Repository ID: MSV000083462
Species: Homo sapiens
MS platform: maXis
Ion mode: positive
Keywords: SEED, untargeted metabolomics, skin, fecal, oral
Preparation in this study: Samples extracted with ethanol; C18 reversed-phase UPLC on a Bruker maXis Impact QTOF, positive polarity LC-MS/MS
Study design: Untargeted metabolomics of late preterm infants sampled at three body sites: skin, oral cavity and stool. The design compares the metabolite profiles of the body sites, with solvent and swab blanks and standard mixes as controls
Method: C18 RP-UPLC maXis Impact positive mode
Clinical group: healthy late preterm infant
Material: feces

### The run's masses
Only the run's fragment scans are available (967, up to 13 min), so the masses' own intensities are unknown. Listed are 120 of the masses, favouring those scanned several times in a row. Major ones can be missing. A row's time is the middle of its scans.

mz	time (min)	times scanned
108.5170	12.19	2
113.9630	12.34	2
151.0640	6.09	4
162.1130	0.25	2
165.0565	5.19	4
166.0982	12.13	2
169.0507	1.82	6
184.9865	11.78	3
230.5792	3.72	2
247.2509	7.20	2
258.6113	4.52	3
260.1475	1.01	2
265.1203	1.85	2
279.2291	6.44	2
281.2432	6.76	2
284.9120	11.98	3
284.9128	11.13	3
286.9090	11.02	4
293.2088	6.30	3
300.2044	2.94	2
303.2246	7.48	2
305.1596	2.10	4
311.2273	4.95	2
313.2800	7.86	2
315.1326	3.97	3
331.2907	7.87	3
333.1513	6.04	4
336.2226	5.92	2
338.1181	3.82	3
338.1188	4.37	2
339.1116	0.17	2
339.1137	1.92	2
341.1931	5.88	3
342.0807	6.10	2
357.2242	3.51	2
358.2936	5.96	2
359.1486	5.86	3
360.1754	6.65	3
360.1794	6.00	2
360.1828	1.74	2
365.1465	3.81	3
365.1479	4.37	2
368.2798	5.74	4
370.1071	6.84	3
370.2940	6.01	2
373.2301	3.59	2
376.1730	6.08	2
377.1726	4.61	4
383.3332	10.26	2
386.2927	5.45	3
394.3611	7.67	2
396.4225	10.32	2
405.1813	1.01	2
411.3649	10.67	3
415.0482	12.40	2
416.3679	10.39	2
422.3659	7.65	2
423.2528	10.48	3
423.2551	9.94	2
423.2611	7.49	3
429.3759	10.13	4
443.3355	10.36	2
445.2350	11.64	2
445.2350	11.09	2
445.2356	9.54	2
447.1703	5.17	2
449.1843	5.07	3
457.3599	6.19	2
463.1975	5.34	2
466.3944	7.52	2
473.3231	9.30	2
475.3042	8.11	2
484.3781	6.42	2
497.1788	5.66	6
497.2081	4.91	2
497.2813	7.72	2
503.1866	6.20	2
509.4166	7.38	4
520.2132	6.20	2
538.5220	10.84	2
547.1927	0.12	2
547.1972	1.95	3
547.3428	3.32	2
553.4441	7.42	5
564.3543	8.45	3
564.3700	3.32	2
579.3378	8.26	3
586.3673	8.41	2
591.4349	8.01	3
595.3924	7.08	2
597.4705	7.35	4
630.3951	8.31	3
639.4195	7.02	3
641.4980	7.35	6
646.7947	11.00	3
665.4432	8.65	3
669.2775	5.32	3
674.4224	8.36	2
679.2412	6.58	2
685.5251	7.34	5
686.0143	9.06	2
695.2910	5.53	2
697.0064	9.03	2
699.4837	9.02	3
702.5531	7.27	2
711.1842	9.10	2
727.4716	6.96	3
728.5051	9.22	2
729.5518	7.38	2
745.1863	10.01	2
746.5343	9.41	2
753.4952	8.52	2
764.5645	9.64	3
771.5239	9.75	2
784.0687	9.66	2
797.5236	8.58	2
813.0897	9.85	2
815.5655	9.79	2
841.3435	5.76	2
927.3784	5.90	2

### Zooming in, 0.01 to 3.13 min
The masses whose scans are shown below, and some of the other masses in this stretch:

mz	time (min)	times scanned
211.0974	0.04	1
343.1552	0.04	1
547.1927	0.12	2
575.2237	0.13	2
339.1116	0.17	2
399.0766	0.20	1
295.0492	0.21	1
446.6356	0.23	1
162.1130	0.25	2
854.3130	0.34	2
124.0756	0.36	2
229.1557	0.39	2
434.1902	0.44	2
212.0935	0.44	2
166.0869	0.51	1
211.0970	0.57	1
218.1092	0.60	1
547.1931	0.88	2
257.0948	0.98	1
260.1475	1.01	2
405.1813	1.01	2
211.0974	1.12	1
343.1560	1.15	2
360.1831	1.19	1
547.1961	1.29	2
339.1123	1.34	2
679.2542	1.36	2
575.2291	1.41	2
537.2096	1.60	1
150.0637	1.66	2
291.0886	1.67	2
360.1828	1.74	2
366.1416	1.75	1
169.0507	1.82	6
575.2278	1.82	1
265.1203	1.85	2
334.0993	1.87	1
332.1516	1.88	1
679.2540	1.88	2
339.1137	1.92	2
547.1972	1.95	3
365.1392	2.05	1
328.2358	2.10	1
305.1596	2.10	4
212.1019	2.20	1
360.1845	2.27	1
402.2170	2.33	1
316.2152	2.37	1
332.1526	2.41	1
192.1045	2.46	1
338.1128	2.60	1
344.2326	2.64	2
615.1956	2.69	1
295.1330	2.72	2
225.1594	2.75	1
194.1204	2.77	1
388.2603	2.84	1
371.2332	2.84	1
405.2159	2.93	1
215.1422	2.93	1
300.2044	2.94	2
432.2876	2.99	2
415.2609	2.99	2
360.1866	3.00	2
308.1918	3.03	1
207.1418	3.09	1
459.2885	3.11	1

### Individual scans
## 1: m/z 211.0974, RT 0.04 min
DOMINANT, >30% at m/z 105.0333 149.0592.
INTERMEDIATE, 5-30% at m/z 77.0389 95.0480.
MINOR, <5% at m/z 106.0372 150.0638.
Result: Likely 2-(2-Hydroxyethoxy)ethyl benzoate, O=C(OCCOCCO)c1ccccc1 (C11H14O4, [M+H]+). Confidence 0.75. Likely class: Benzene and substituted derivatives.
Peak formulas, by exact mass: 77.0389 C6H5+ phenyl | 95.0480 C6H7O+ | 105.0333 C7H5O+ benzoyl | 149.0592 C9H9O2+ (loss of C2H6O2)
Ranked candidates for C11H14O4 [M+H]+: 2-(2-Hydroxyethoxy)ethyl benzoate, O=C(OCCOCCO)c1ccccc1, p=75% | not listed, p=25%

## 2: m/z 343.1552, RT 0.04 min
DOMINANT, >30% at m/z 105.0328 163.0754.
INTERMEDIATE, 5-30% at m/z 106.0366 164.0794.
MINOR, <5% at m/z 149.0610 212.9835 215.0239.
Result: Tentatively Di(propylene glycol) dibenzoate, CC(COCC(C)OC(=O)c1ccccc1)OC(=O)c1ccccc1 (C20H22O5, [M+H]+). Confidence 0.60. Likely class: Benzene and substituted derivatives.
Peak formulas, by exact mass: 105.0328 C7H5O+ | 163.0754 C10H11O2+
Ranked candidates for C20H22O5 [M+H]+: Di(propylene glycol) dibenzoate, CC(COCC(C)OC(=O)c1ccccc1)OC(=O)c1ccccc1, p=60% | 2-(2-benzoyloxypropoxy)propyl benzoate, CC(COC(=O)c1ccccc1)OCC(C)OC(=O)c1ccccc1, p=11% | 3-(3-benzoyloxypropoxy)propyl benzoate, O=C(OCCCOCCCOC(=O)c1ccccc1)c1ccccc1, p=10% | 2-(1-benzoyloxypropan-2-yloxy)propyl benzoate, CC(COC(=O)c1ccccc1)OC(C)COC(=O)c1ccccc1, p=9% | not listed, p=10%

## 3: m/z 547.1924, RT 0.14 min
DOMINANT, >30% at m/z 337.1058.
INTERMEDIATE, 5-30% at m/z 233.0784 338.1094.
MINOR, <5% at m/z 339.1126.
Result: Ranked ion formulas (unconfirmed): C26H31N2O11+ 0.09. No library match.

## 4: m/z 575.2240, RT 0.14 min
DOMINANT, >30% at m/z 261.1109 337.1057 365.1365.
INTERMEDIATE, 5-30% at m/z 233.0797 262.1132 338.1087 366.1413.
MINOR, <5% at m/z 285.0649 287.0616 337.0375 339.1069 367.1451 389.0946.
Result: Ion C31H36NaO9+, likely [M+Na]+ of C31H36O9; structure open. Confidence 0.80.

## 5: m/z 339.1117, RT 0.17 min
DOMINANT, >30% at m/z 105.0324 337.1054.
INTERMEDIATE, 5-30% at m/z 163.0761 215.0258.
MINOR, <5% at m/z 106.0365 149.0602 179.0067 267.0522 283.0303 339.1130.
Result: Tentatively Diethylene glycol dibenzoate, O=C(OCCOCCOC(=O)c1ccccc1)c1ccccc1 (C18H18O5, [M+Na]+). The selected precursor is its M+2 isotope peak. Confidence 0.69.

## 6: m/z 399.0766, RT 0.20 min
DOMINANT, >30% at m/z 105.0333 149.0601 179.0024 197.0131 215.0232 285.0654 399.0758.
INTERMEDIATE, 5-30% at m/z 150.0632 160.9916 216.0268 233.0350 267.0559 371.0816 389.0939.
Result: Neutral losses: CO to 371.0816. Ranked ion formulas (unconfirmed): C18H15N4O5S+ 0.11. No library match.

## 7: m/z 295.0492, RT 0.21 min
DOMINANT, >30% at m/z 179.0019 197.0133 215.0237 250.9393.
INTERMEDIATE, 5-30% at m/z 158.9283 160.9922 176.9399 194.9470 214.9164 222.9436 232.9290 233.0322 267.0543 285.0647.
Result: Likely metal adduct ion. Confidence 0.59.

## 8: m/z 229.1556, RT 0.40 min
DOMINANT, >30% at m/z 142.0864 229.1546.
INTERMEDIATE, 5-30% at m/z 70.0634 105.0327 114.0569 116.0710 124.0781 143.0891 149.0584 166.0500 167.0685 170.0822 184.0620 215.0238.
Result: Composition C11H21N2O3+; not identified further. This scan alone may not settle the call. Confidence 0.97.
Peak formulas, by exact mass: 70.0634 C4H8N+ | 105.0327 C7H5O+ | 114.0569 C5H8NO2+ | 116.0710 C5H10NO2+ | 142.0864 C7H12NO2+ (loss of C4H9NO) | 170.0822 C8H12NO3+ (loss of C3H9N) | 229.1546 C11H21N2O3+ (precursor)

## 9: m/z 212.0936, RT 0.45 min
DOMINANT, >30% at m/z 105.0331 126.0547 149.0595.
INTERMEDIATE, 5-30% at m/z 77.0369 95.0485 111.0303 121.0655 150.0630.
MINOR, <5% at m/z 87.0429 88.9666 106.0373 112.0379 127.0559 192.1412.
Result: Composition C10H14NO4+; not identified further. Confidence 1.00.
Peak formulas, by exact mass: 77.0369 C6H5+ | 95.0485 C6H7O+ | 105.0331 C7H5O+ | 112.0379 C5H6NO2+ | 121.0655 C8H9O+ (loss of C2H5NO3) | 126.0547 C6H8NO2+ (loss of C4H6O2) | 149.0595 C9H9O2+ (loss of CH5NO2)

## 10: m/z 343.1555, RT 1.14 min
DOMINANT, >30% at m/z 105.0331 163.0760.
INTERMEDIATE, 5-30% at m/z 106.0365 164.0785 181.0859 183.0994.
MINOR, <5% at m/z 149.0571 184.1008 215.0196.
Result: Tentatively Di(propylene glycol) dibenzoate, CC(COCC(C)OC(=O)c1ccccc1)OC(=O)c1ccccc1 (C20H22O5, [M+H]+). Confidence 0.59. Likely class: Benzene and substituted derivatives.
Peak formulas, by exact mass: 105.0331 C7H5O+ | 163.0760 C10H11O2+ | 181.0859 C10H13O3+
Ranked candidates for C20H22O5 [M+H]+: Di(propylene glycol) dibenzoate, CC(COCC(C)OC(=O)c1ccccc1)OC(=O)c1ccccc1, p=59% | 2-(2-benzoyloxypropoxy)propyl benzoate, CC(COC(=O)c1ccccc1)OCC(C)OC(=O)c1ccccc1, p=11% | 3-(3-benzoyloxypropoxy)propyl benzoate, O=C(OCCCOCCCOC(=O)c1ccccc1)c1ccccc1, p=10% | 2-(1-benzoyloxypropan-2-yloxy)propyl benzoate, CC(COC(=O)c1ccccc1)OC(C)COC(=O)c1ccccc1, p=9% | not listed, p=11%

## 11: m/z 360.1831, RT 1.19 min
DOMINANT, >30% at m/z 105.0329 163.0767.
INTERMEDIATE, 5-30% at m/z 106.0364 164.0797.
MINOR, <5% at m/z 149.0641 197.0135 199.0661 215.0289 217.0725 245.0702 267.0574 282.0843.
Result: Tentatively Di(propylene glycol) dibenzoate, CC(COCC(C)OC(=O)c1ccccc1)OC(=O)c1ccccc1 (C20H22O5, [M+NH4]+). Confidence 0.62. Likely class: Benzene and substituted derivatives.
Peak formulas, by exact mass: 105.0329 C7H5O+ | 163.0767 C10H11O2+
Ranked candidates for C20H22O5 [M+NH4]+: Di(propylene glycol) dibenzoate, CC(COCC(C)OC(=O)c1ccccc1)OC(=O)c1ccccc1, p=62% | 2-(2-benzoyloxypropoxy)propyl benzoate, CC(COC(=O)c1ccccc1)OCC(C)OC(=O)c1ccccc1, p=14% | 2-(1-benzoyloxypropan-2-yloxy)propyl benzoate, CC(COC(=O)c1ccccc1)OC(C)COC(=O)c1ccccc1, p=6% | 3-(3-benzoyloxypropoxy)propyl benzoate, O=C(OCCCOCCCOC(=O)c1ccccc1)c1ccccc1, p=4% | not listed, p=14%

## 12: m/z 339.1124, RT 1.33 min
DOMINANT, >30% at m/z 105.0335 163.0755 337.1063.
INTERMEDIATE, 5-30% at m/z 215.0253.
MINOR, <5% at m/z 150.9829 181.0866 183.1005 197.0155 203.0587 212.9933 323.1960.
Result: Tentatively Diethylene glycol dibenzoate, O=C(OCCOCCOC(=O)c1ccccc1)c1ccccc1 (C18H18O5, [M+Na]+). The selected precursor is its M+2 isotope peak. Confidence 0.63.

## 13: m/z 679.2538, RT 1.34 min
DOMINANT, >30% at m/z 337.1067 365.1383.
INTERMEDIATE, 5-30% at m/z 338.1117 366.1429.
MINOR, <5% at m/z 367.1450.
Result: Ranked ion formulas (unconfirmed): C40H39O10+ 0.17. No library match.

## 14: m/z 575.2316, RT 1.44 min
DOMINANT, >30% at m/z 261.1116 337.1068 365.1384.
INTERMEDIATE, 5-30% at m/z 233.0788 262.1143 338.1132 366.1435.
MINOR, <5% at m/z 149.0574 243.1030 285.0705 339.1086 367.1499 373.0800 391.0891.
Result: Ion C31H36NaO9+, likely [M+Na]+ of C31H36O9; structure open. This scan alone may not settle the call. Confidence 0.74.
Peak formulas, by exact mass: 149.0574 C7H10NaO2+

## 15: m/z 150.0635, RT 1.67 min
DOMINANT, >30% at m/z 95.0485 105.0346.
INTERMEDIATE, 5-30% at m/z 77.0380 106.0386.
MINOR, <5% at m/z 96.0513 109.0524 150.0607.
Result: Composition C9H9O2+; not identified further. The selected precursor is its M+1 isotope peak. Confidence 0.97.

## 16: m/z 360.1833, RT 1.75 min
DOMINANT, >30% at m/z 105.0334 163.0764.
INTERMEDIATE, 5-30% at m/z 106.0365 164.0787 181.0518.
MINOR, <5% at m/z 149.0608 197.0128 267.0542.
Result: Tentatively Di(propylene glycol) dibenzoate, CC(COCC(C)OC(=O)c1ccccc1)OC(=O)c1ccccc1 (C20H22O5, [M+NH4]+). Confidence 0.62. Likely class: Benzene and substituted derivatives.
Peak formulas, by exact mass: 105.0334 C7H5O+ | 163.0764 C10H11O2+
Ranked candidates for C20H22O5 [M+NH4]+: Di(propylene glycol) dibenzoate, CC(COCC(C)OC(=O)c1ccccc1)OC(=O)c1ccccc1, p=62% | 2-(2-benzoyloxypropoxy)propyl benzoate, CC(COC(=O)c1ccccc1)OCC(C)OC(=O)c1ccccc1, p=14% | 2-(1-benzoyloxypropan-2-yloxy)propyl benzoate, CC(COC(=O)c1ccccc1)OC(C)COC(=O)c1ccccc1, p=6% | 3-(3-benzoyloxypropoxy)propyl benzoate, O=C(OCCCOCCCOC(=O)c1ccccc1)c1ccccc1, p=4% | not listed, p=14%

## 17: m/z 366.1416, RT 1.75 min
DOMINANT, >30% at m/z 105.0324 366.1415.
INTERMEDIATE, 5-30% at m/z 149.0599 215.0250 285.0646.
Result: Tentative composition C20H22NaO5+. The selected precursor is its M+1 isotope peak. Confidence 0.55.

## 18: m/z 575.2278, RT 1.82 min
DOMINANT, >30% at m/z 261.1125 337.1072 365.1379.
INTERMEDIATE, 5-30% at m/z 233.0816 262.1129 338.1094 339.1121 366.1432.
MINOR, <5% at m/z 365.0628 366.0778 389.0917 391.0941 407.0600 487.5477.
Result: Ion C31H36NaO9+, likely [M+Na]+ of C31H36O9; structure open. Confidence 0.80.

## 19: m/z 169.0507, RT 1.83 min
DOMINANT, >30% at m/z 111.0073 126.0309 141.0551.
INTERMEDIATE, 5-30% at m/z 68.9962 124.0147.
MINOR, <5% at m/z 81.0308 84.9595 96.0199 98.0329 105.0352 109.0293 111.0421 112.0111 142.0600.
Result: Tentatively 2,6-Dimethoxyquinone, COC1=CC(=O)C=C(OC)C1=O (C8H8O4, [M+H]+). Confidence 0.60. Likely class: Organooxygen compounds.
Peak formulas, by exact mass: 68.9962 C3HO2+ | 111.0073 C5H3O3+ (loss of C3H6O) | 141.0551 C7H9O3+ (loss of CO)
Ranked candidates for C8H8O4 [M+H]+: 2,6-Dimethoxyquinone, COC1=CC(=O)C=C(OC)C1=O, p=60% | 2,5-Dimethoxy-1,4-benzoquinone, COC1=CC(=O)C(OC)=CC1=O, p=14% | 4,5-dimethoxycyclohexa-3,5-diene-1,2-dione, COC1=CC(=O)C(=O)C=C1OC, p=5% | 3,5-dimethoxycyclohexa-3,5-diene-1,2-dione, COC1=CC(=O)C(=O)C(OC)=C1, p=4% | not listed, p=17%

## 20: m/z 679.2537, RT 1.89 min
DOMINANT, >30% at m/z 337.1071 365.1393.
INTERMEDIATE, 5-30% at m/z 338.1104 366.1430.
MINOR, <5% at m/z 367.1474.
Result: Ranked ion formulas (unconfirmed): C40H39O10+ 0.19. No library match.

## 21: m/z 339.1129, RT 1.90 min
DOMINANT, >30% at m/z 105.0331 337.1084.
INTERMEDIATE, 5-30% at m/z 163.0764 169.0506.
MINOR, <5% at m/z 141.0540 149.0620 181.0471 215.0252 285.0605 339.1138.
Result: Tentatively Diethylene glycol dibenzoate, O=C(OCCOCCOC(=O)c1ccccc1)c1ccccc1 (C18H18O5, [M+Na]+). The selected precursor is its M+2 isotope peak. Confidence 0.57.

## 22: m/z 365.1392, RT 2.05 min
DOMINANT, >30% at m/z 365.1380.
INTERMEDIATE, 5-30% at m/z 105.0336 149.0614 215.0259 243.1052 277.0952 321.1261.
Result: Tentative composition C20H22NaO5+. This scan alone may not settle the call.

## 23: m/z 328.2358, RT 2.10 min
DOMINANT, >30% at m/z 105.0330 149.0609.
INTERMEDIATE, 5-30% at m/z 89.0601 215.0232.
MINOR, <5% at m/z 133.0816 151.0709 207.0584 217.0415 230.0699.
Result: Low-mass fragments fit 89.0601 C4H9O2+. Formula: undetermined. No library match.

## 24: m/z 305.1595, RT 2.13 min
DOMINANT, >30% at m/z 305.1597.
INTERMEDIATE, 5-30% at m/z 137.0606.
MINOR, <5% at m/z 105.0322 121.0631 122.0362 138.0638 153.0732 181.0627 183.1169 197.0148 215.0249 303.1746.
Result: Likely Hexaethylene glycol, OCCOCCOCCOCCOCCOCCO (C12H26O7, [M+Na]+). Another ion of the same compound would help confirm this. Confidence 0.70.
Peak formulas, by exact mass: 137.0606 C8H9O2+ | 305.1597 C12H26NaO7+ (precursor)

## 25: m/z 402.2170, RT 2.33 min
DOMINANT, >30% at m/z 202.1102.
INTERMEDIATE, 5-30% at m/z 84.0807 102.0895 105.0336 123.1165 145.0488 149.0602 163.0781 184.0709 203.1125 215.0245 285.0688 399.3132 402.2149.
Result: Composition C19H32NO8+; not identified further. This scan alone may not settle the call. Much of the strong signal is not assigned to this ion.

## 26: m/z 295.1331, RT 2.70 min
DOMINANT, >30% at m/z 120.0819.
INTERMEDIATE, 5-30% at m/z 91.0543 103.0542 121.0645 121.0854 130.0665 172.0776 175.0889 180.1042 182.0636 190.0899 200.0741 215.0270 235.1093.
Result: Ranked ion formulas (unconfirmed): C11H23N2O5S+ 0.15. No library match.

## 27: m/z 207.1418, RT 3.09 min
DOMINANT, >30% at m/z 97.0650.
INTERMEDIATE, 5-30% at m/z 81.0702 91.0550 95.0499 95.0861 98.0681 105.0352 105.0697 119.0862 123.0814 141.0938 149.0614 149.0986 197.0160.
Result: Ranked ion formulas (unconfirmed): C10H23O2S+ 0.14. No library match.

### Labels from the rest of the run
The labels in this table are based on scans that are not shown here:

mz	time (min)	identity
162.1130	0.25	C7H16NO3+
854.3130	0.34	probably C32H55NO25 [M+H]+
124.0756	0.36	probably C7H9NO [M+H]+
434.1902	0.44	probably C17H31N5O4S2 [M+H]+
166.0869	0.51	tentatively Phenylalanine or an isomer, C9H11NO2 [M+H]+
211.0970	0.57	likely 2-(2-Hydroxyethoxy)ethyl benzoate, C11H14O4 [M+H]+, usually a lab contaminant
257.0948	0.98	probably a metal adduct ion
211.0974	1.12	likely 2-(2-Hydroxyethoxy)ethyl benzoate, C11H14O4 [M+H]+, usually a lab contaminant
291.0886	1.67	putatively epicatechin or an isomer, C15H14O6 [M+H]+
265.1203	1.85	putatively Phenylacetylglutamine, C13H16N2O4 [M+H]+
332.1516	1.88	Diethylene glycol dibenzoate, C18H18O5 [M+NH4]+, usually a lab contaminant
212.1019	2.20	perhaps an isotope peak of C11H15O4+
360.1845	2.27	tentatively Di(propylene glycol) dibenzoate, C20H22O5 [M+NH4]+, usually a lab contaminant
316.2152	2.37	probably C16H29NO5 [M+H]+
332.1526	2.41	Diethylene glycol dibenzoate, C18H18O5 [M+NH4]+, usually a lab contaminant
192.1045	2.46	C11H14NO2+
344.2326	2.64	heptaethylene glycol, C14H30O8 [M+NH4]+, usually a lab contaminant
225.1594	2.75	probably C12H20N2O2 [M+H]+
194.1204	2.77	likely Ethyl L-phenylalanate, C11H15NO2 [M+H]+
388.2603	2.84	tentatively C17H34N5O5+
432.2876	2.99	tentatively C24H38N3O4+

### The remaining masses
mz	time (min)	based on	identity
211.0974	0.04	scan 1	likely 2-(2-Hydroxyethoxy)ethyl benzoate, C11H14O4 [M+H]+, usually a lab contaminant
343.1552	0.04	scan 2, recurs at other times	tentatively Di(propylene glycol) dibenzoate, C20H22O5 [M+H]+, usually a lab contaminant (perhaps background, or a peak's tail)
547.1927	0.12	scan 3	unassigned
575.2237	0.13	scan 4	probably C31H36O9 [M+Na]+
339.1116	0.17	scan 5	perhaps an isotope peak of C18H18NaO5+
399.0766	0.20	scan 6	unassigned
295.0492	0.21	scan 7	probably a metal adduct ion
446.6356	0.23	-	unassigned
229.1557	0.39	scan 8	probably C11H21N2O3+
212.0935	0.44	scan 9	C10H14NO4+
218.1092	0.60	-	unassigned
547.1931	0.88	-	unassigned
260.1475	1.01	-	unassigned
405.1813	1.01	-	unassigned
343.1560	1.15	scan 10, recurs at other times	tentatively Di(propylene glycol) dibenzoate, C20H22O5 [M+H]+, usually a lab contaminant (perhaps background, or a peak's tail)
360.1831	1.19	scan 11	tentatively Di(propylene glycol) dibenzoate, C20H22O5 [M+NH4]+, usually a lab contaminant
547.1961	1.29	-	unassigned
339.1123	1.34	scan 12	perhaps an isotope peak of C18H18NaO5+
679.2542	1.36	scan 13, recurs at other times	unassigned (perhaps background, or a peak's tail)
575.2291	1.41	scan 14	probably C31H36O9 [M+Na]+
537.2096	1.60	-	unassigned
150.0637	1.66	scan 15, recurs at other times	perhaps an isotope peak of C9H9O2+ (perhaps background, or a peak's tail)
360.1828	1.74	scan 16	tentatively Di(propylene glycol) dibenzoate, C20H22O5 [M+NH4]+, usually a lab contaminant
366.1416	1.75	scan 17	perhaps an isotope peak of C20H22NaO5+
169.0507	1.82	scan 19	tentatively 2,6-Dimethoxyquinone, C8H8O4 [M+H]+
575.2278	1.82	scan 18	probably C31H36O9 [M+Na]+
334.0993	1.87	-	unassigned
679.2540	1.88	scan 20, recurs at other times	unassigned (perhaps background, or a peak's tail)
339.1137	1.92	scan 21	perhaps an isotope peak of C18H18NaO5+
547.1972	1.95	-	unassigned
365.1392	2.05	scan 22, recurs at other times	tentatively C20H22NaO5+ (perhaps background, or a peak's tail)
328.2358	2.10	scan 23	unassigned
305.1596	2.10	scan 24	likely Hexaethylene glycol, C12H26O7 [M+Na]+, usually a lab contaminant
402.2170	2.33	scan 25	probably C19H32NO8+ (the spectrum may be mixed)
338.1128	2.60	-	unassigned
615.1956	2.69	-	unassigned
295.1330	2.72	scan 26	unassigned
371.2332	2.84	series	probably a PEG-type polymer or detergent, one of a series with steps of C2H4O
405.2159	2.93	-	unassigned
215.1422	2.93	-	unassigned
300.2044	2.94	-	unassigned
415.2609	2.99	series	probably a PEG-type polymer or detergent, one of a series with steps of C2H4O
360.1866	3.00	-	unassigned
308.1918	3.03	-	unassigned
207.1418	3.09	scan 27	unassigned
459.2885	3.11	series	probably a PEG-type polymer or detergent, one of a series with steps of C2H4O